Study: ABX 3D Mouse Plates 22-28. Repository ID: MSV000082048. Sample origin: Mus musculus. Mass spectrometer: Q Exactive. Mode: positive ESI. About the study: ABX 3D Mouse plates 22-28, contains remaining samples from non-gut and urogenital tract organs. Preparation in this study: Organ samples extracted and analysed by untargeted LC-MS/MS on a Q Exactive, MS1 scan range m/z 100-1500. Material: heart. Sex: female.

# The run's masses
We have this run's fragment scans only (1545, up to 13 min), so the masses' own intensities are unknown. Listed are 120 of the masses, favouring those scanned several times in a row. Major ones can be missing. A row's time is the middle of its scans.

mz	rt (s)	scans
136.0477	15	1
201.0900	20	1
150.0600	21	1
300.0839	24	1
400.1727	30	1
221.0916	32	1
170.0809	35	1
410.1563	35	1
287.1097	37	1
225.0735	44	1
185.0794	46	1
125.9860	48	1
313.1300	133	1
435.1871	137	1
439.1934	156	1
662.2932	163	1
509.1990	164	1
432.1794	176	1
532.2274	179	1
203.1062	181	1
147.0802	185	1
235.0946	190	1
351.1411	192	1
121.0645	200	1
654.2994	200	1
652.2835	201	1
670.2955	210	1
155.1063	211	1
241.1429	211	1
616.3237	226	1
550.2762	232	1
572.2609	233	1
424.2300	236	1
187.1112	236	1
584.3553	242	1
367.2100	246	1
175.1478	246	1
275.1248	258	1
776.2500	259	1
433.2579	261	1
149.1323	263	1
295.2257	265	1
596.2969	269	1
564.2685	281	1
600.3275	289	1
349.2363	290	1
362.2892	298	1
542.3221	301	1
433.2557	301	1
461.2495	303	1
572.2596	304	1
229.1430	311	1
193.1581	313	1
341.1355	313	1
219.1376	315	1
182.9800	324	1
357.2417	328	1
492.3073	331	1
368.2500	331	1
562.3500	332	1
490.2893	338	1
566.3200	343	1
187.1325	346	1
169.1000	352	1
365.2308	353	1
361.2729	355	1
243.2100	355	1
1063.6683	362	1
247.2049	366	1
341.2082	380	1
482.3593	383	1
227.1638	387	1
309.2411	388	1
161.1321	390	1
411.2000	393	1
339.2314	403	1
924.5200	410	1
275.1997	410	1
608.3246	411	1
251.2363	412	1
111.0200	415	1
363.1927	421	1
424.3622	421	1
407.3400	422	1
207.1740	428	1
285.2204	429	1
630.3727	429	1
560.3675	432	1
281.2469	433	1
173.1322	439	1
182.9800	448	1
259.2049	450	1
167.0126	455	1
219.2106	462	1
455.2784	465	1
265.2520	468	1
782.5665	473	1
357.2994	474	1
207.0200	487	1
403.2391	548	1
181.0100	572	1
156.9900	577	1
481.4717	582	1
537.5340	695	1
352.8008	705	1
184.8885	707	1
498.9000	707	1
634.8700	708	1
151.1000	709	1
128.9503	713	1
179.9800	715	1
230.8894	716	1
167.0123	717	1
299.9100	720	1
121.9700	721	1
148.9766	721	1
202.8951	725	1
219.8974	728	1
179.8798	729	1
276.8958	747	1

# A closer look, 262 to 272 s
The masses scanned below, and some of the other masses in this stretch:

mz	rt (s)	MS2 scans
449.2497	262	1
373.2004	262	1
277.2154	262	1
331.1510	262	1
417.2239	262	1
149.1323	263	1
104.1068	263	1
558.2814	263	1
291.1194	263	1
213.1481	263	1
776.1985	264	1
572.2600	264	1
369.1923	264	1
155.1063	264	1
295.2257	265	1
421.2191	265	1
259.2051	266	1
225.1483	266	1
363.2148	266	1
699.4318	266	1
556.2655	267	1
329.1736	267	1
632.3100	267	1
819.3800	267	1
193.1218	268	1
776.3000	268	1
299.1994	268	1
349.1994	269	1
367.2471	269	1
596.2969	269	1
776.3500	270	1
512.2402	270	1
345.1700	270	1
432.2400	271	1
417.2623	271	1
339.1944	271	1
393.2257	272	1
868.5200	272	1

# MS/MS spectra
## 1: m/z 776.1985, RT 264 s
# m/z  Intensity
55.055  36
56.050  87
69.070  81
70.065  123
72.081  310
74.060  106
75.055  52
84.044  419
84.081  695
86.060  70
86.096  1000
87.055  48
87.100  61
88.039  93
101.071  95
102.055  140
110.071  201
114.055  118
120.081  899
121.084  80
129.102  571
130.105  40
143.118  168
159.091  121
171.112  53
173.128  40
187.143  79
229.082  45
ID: Small ions: 171.112 C8H15N2O2+, 159.091 C10H11N2+, 143.118 C7H15N2O+, 129.102 C6H13N2O+, 120.081 C8H10N+, 114.055 C5H8NO2+, 110.071 C5H8N3+, 102.055 C4H8NO2+, 101.071 C4H9N2O+, 88.039 C3H6NO2+, 86.096 C5H12N+, 86.060 C4H8NO+, 84.081 C5H10N+, 84.044 C4H6NO+, 75.055 C2H7N2O+, 74.060 C3H8NO+, 72.081 C4H10N+, 70.065 C4H8N+, 69.070 C5H9+, 56.050 C3H6N+. Possible markers: 120.081 (phenylalanine immonium), 110.071 (histidine immonium), 84.081 (lysine or pipecolate immonium).

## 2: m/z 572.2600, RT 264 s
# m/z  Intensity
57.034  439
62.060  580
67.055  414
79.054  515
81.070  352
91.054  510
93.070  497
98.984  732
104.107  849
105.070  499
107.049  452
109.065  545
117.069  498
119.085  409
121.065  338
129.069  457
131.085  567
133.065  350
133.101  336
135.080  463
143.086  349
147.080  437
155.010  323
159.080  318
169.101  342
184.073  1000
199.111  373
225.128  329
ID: Ranked ion formulas (unconfirmed): C27H43NO10P+, score 0.65; C32H39NNaO7+, score 0.14. Under C27H43NO10P+: fragment formulas: 225.128 C16H17O+, 199.111 C14H15O+, 184.073 C5H15NO4P+, 169.101 C13H13+, 159.080 C11H11O+, 155.010 C3H8O5P+, 147.080 C10H11O+, 143.086 C11H11+, 135.080 C9H11O+, 133.101 C10H13+, 133.065 C9H9O+, 131.085 C10H11+, 129.069 C10H9+, 121.065 C8H9O+, 119.085 C9H11+, 117.069 C9H9+, 109.065 C7H9O+, 107.049 C7H7O+, 105.070 C8H9+, 104.107 C5H14NO+, 98.984 H4O4P+, 93.070 C7H9+, 91.054 C7H7+, 81.070 C6H9+, 79.054 C6H7+, 67.055 C5H7+, 62.060 C2H8NO+, 57.034 C3H5O+.

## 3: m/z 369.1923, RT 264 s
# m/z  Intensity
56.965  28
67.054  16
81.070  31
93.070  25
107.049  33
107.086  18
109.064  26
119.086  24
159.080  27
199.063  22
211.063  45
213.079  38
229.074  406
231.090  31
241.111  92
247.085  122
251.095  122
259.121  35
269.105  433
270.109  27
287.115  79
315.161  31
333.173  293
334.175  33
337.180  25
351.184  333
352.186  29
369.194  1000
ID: Small ions: 119.086 C9H11+, 109.064 C7H9O+, 107.049 C7H7O+, 93.070 C7H9+, 81.070 C6H9+. Ranked ion formulas (unconfirmed): C16H33O7S+, score 0.15.

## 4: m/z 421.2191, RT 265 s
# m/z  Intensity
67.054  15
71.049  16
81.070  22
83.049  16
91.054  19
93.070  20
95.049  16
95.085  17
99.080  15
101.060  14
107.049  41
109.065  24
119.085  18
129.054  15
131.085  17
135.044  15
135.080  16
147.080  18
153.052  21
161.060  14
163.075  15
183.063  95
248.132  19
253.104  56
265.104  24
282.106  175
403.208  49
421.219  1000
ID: Best ion formula, uncertain: C21H34NaO7+. (p = 0.79).
Fragment ions:
- m/z 67.054 C5H7+
- m/z 71.049 C4H7O+
- m/z 81.070 C6H9+
- m/z 83.049 C5H7O+
- m/z 91.054 C7H7+
- m/z 93.070 C7H9+
- m/z 95.049 C6H7O+
- m/z 95.085 C7H11+
- m/z 99.080 C6H11O+
- m/z 101.060 C5H9O2+
- m/z 107.049 C7H7O+
- m/z 109.065 C7H9O+
- m/z 119.085 C9H11+
- m/z 129.054 C6H9O3+
- m/z 131.085 C10H11+
- m/z 135.044 C8H7O2+
- m/z 135.080 C9H11O+
- m/z 147.080 C10H11O+
- m/z 153.052 C6H10NaO3+
- m/z 161.060 C10H9O2+
- m/z 163.075 C10H11O2+
- m/z 183.063 C7H12NaO4+
- m/z 253.104 C11H18NaO5+
- m/z 265.104 C12H18NaO5+
- m/z 403.208 C21H32NaO6+ (loss of H2O)
- m/z 421.219 precursor

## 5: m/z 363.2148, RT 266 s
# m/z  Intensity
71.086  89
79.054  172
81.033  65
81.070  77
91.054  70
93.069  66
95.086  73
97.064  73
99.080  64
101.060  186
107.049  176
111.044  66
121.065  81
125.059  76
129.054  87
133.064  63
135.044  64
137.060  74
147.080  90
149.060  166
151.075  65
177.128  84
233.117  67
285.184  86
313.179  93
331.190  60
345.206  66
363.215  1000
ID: Best ion formula, uncertain: C21H31O5+. This scan alone may not settle the call. (p = 0.82).
Fragment ions:
- m/z 71.086 C5H11+
- m/z 79.054 C6H7+
- m/z 81.033 C5H5O+
- m/z 81.070 C6H9+
- m/z 91.054 C7H7+
- m/z 93.069 C7H9+
- m/z 95.086 C7H11+
- m/z 97.064 C6H9O+
- m/z 99.080 C6H11O+
- m/z 101.060 C5H9O2+
- m/z 107.049 C7H7O+
- m/z 111.044 C6H7O2+
- m/z 121.065 C8H9O+
- m/z 125.059 C7H9O2+
- m/z 129.054 C6H9O3+
- m/z 133.064 C9H9O+
- m/z 135.044 C8H7O2+
- m/z 137.060 C8H9O2+
- m/z 147.080 C10H11O+
- m/z 149.060 C9H9O2+
- m/z 151.075 C9H11O2+
- m/z 177.128 C12H17O+
- m/z 233.117 C14H17O3+
- m/z 285.184 C19H25O2+ (loss of C2H6O3)
- m/z 313.179 C20H25O3+
- m/z 331.190 C20H27O4+ (loss of CH4O)
- m/z 345.206 C21H29O4+ (loss of H2O)
- m/z 363.215 precursor

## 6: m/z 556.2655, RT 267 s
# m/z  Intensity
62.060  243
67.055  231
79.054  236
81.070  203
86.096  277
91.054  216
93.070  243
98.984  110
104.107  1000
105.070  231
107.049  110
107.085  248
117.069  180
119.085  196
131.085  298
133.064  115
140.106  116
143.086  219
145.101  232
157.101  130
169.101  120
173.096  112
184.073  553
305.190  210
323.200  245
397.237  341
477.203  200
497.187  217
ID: Small ions: 169.101 C13H13+, 157.101 C12H13+, 145.101 C11H13+, 143.086 C11H11+, 131.085 C10H11+, 119.085 C9H11+, 117.069 C9H9+, 107.085 C8H11+, 107.049 C7H7O+, 105.070 C8H9+, 104.107 C5H14NO+, 93.070 C7H9+, 91.054 C7H7+, 86.096 C5H12N+, 81.070 C6H9+, 79.054 C6H7+, 67.055 C5H7+, 62.060 C2H8NO+. Possible markers: 104.107 (choline), 91.054 (benzyl or tropylium). Ranked ion formulas (unconfirmed): C27H43NO9P+, score 0.32.

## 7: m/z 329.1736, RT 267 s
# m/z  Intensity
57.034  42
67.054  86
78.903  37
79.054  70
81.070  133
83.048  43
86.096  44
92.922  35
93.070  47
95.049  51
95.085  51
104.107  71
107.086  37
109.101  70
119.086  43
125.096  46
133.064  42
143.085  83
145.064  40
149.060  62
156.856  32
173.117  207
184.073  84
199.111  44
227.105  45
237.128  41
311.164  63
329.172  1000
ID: Neutral losses: H2O to 311.164. Small ions: 173.117 C9H17O3+, 143.085 C11H11+, 125.096 C8H13O+, 119.086 C9H11+, 109.101 C8H13+, 104.107 C5H14NO+, 95.085 C7H11+, 95.049 C6H7O+, 93.070 C7H9+, 86.096 C5H12N+, 81.070 C6H9+, 79.054 C6H7+, 67.054 C5H7+, 57.034 C3H5O+. Possible markers: 104.107 (choline).

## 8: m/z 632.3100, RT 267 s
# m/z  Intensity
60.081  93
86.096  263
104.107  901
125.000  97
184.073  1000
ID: Tentatively the lipid LPC 24:7 (C32H52NO7P, [M+K]+). (p = 0.72).
Fragment ions:
- m/z 60.081 C3H10N+
- m/z 86.096 C5H12N+
- m/z 104.107 C5H14NO+

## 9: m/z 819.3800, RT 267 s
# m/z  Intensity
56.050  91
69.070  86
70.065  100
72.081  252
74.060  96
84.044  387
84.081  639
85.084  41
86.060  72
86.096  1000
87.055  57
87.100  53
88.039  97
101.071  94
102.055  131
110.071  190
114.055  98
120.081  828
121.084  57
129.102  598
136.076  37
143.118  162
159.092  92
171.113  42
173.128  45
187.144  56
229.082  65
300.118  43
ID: Small ions: 159.092 C10H11N2+, 143.118 C7H15N2O+, 129.102 C6H13N2O+, 120.081 C8H10N+, 114.055 C5H8NO2+, 110.071 C5H8N3+, 102.055 C4H8NO2+, 101.071 C4H9N2O+, 88.039 C3H6NO2+, 87.055 C3H7N2O+, 86.096 C5H12N+, 86.060 C4H8NO+, 84.081 C5H10N+, 84.044 C4H6NO+, 74.060 C3H8NO+, 72.081 C4H10N+, 70.065 C4H8N+, 69.070 C5H9+, 56.050 C3H6N+. Possible markers: 120.081 (phenylalanine immonium), 110.071 (histidine immonium), 84.081 (lysine or pipecolate immonium).

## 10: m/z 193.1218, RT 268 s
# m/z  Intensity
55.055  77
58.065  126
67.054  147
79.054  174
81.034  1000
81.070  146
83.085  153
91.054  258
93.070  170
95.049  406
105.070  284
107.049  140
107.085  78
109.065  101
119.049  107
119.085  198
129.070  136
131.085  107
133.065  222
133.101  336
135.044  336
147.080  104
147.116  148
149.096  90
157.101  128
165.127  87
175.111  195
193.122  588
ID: Ion formula C12H17O2+; adduct and structure open. Possibly formed in the source. (p = 0.98).
Fragment ions:
- m/z 55.055 C4H7+
- m/z 67.054 C5H7+
- m/z 79.054 C6H7+
- m/z 81.034 C5H5O+
- m/z 81.070 C6H9+
- m/z 83.085 C6H11+
- m/z 91.054 C7H7+
- m/z 93.070 C7H9+
- m/z 95.049 C6H7O+ (loss of C6H10O)
- m/z 105.070 C8H9+ (loss of C4H8O2)
- m/z 107.049 C7H7O+ (loss of C5H10O)
- m/z 107.085 C8H11+ (loss of C4H6O2)
- m/z 109.065 C7H9O+ (loss of C5H8O)
- m/z 119.049 C8H7O+ (loss of C4H10O)
- m/z 119.085 C9H11+ (loss of C3H6O2)
- m/z 129.070 C10H9+
- m/z 131.085 C10H11+ (loss of C2H6O2)
- m/z 133.065 C9H9O+ (loss of C3H8O)
- m/z 133.101 C10H13+ (loss of C2H4O2)
- m/z 135.044 C8H7O2+ (loss of C4H10)
- m/z 147.080 C10H11O+ (loss of C2H6O)
- m/z 147.116 C11H15+ (loss of CH2O2)
- m/z 149.096 C10H13O+ (loss of C2H4O)
- m/z 157.101 C12H13+ (loss of 2 H2O)
- m/z 165.127 C11H17O+ (loss of CO)
- m/z 175.111 C12H15O+ (loss of H2O)
- m/z 193.122 precursor

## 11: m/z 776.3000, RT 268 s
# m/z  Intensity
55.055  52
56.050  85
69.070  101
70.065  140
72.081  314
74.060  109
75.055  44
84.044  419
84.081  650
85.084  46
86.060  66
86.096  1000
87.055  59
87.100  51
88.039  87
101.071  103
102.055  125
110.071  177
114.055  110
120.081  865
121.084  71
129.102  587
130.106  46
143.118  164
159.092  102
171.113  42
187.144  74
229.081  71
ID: Small ions: 159.092 C10H11N2+, 143.118 C7H15N2O+, 129.102 C6H13N2O+, 120.081 C8H10N+, 114.055 C5H8NO2+, 110.071 C5H8N3+, 102.055 C4H8NO2+, 101.071 C4H9N2O+, 88.039 C3H6NO2+, 87.055 C3H7N2O+, 86.096 C5H12N+, 86.060 C4H8NO+, 84.081 C5H10N+, 84.044 C4H6NO+, 74.060 C3H8NO+, 72.081 C4H10N+, 70.065 C4H8N+, 69.070 C5H9+, 56.050 C3H6N+, 55.055 C4H7+. Possible markers: 120.081 (phenylalanine immonium), 110.071 (histidine immonium), 84.081 (lysine or pipecolate immonium).

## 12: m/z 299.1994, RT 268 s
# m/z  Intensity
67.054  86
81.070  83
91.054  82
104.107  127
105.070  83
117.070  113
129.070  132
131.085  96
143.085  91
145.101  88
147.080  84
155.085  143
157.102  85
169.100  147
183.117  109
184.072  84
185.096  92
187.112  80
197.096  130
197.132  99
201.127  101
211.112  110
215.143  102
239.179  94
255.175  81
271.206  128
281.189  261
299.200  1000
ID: Neutral losses: H2O to 281.189, CO to 271.206, C2H4O2 to 239.179. Small ions: 155.085 C12H11+, 145.101 C11H13+, 143.085 C11H11+, 131.085 C10H11+, 129.070 C10H9+, 117.070 C9H9+, 105.070 C8H9+, 104.107 C5H14NO+, 91.054 C7H7+, 81.070 C6H9+, 67.054 C5H7+. Possible markers: 104.107 (choline), 91.054 (benzyl or tropylium).

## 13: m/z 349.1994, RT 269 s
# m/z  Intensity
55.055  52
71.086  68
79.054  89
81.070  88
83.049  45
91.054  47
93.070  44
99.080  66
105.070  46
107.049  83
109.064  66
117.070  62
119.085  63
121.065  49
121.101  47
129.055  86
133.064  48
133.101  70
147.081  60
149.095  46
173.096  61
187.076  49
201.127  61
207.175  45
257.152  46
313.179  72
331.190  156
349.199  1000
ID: Best ion formula, uncertain: C20H29O5+. (p = 0.89).
Fragment ions:
- m/z 55.055 C4H7+
- m/z 71.086 C5H11+
- m/z 79.054 C6H7+
- m/z 81.070 C6H9+
- m/z 83.049 C5H7O+
- m/z 91.054 C7H7+
- m/z 93.070 C7H9+
- m/z 99.080 C6H11O+
- m/z 105.070 C8H9+
- m/z 107.049 C7H7O+
- m/z 109.064 C7H9O+
- m/z 117.070 C9H9+
- m/z 119.085 C9H11+
- m/z 121.065 C8H9O+
- m/z 121.101 C9H13+
- m/z 129.055 C6H9O3+
- m/z 133.064 C9H9O+
- m/z 133.101 C10H13+
- m/z 147.081 C10H11O+
- m/z 149.095 C10H13O+
- m/z 173.096 C12H13O+
- m/z 187.076 C12H11O2+
- m/z 201.127 C14H17O+
- m/z 207.175 C14H23O+
- m/z 313.179 C20H25O3+ (loss of 2 H2O)
- m/z 331.190 C20H27O4+ (loss of H2O)
- m/z 349.199 precursor

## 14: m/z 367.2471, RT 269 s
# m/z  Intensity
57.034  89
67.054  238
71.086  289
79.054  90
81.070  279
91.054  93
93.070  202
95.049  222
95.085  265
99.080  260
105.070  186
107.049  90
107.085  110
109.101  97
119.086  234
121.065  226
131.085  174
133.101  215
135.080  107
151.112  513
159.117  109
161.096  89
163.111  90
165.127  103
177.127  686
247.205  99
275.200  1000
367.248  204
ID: Ion C21H35O5+, likely [M+H]+ of C21H34O5; structure open. (p = 0.87).
Fragment ions:
- m/z 57.034 C3H5O+
- m/z 67.054 C5H7+
- m/z 71.086 C5H11+
- m/z 79.054 C6H7+
- m/z 81.070 C6H9+
- m/z 91.054 C7H7+
- m/z 93.070 C7H9+
- m/z 95.049 C6H7O+
- m/z 95.085 C7H11+
- m/z 99.080 C6H11O+
- m/z 105.070 C8H9+
- m/z 107.049 C7H7O+
- m/z 107.085 C8H11+
- m/z 109.101 C8H13+
- m/z 119.086 C9H11+
- m/z 121.065 C8H9O+
- m/z 131.085 C10H11+
- m/z 133.101 C10H13+
- m/z 135.080 C9H11O+
- m/z 151.112 C10H15O+
- m/z 159.117 C12H15+
- m/z 161.096 C11H13O+
- m/z 163.111 C11H15O+
- m/z 165.127 C11H17O+
- m/z 177.127 C12H17O+
- m/z 247.205 C17H27O+
- m/z 275.200 C18H27O2+ (loss of C3H8O3)
- m/z 367.248 precursor

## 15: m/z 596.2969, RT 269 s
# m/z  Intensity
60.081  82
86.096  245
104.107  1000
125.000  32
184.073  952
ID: Best ion formula, uncertain: C30H47NO9P+. Another ion of the same compound would help confirm this. (p = 0.80).
Fragment ions:
- m/z 60.081 C3H10N+
- m/z 86.096 C5H12N+
- m/z 104.107 C5H14NO+
- m/z 184.073 C5H15NO4P+

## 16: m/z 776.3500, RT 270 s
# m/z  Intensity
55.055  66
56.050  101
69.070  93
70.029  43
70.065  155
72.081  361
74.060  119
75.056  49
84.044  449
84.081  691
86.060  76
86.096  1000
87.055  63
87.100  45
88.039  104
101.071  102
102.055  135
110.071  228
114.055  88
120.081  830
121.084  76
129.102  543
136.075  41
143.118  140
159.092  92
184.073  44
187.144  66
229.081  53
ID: Small ions: 159.092 C10H11N2+, 143.118 C7H15N2O+, 129.102 C6H13N2O+, 120.081 C8H10N+, 114.055 C5H8NO2+, 110.071 C5H8N3+, 102.055 C4H8NO2+, 101.071 C4H9N2O+, 88.039 C3H6NO2+, 87.055 C3H7N2O+, 86.096 C5H12N+, 86.060 C4H8NO+, 84.081 C5H10N+, 84.044 C4H6NO+, 74.060 C3H8NO+, 72.081 C4H10N+, 70.065 C4H8N+, 69.070 C5H9+, 56.050 C3H6N+, 55.055 C4H7+. Possible markers: 120.081 (phenylalanine immonium), 110.071 (histidine immonium), 84.081 (lysine or pipecolate immonium).

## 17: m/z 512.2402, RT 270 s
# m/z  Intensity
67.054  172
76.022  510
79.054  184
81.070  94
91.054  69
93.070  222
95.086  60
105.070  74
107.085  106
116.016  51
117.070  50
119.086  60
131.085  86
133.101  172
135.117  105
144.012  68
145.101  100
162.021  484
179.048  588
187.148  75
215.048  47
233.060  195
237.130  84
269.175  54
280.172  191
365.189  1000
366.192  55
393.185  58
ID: Small ions: 145.101 C11H13+, 135.117 C10H15+, 133.101 C10H13+, 131.085 C10H11+, 119.086 C9H11+, 117.070 C9H9+, 107.085 C8H11+, 105.070 C8H9+, 95.086 C7H11+, 93.070 C7H9+, 91.054 C7H7+, 81.070 C6H9+, 79.054 C6H7+, 67.054 C5H7+.

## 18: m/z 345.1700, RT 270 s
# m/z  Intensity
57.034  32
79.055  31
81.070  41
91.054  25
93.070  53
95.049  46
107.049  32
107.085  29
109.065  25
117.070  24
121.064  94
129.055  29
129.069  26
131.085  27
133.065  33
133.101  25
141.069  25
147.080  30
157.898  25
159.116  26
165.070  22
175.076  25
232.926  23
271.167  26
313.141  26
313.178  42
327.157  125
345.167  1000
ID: Small ions: 141.069 C11H9+, 133.101 C10H13+, 129.069 C10H9+, 129.055 C6H9O3+, 121.064 C8H9O+, 117.070 C9H9+, 107.085 C8H11+, 107.049 C7H7O+, 95.049 C6H7O+, 93.070 C7H9+, 91.054 C7H7+, 81.070 C6H9+, 79.055 C6H7+, 57.034 C3H5O+. Possible markers: 91.054 (benzyl or tropylium).

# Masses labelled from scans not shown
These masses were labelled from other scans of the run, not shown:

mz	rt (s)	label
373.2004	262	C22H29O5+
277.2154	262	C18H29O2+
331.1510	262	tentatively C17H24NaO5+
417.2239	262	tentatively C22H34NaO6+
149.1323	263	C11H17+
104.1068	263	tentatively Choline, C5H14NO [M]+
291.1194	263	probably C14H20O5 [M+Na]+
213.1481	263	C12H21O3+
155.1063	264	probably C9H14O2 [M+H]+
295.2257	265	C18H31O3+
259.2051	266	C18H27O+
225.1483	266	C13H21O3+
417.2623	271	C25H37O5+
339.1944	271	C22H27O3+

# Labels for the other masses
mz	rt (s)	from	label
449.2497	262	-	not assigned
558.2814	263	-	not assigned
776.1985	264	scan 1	not assigned
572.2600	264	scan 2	not assigned
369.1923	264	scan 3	not assigned
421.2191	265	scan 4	tentatively C21H34NaO7+
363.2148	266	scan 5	tentatively C21H31O5+
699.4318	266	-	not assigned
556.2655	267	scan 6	not assigned
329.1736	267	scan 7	not assigned
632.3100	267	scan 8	tentatively LPC 24:7, C32H52NO7P [M+K]+
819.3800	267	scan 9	not assigned
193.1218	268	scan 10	C12H17O2+
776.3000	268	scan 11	not assigned
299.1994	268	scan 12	not assigned
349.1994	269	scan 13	tentatively C20H29O5+
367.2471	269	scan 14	probably C21H34O5 [M+H]+
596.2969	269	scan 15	tentatively C30H47NO9P+
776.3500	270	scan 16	not assigned
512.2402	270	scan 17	not assigned
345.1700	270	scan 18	not assigned
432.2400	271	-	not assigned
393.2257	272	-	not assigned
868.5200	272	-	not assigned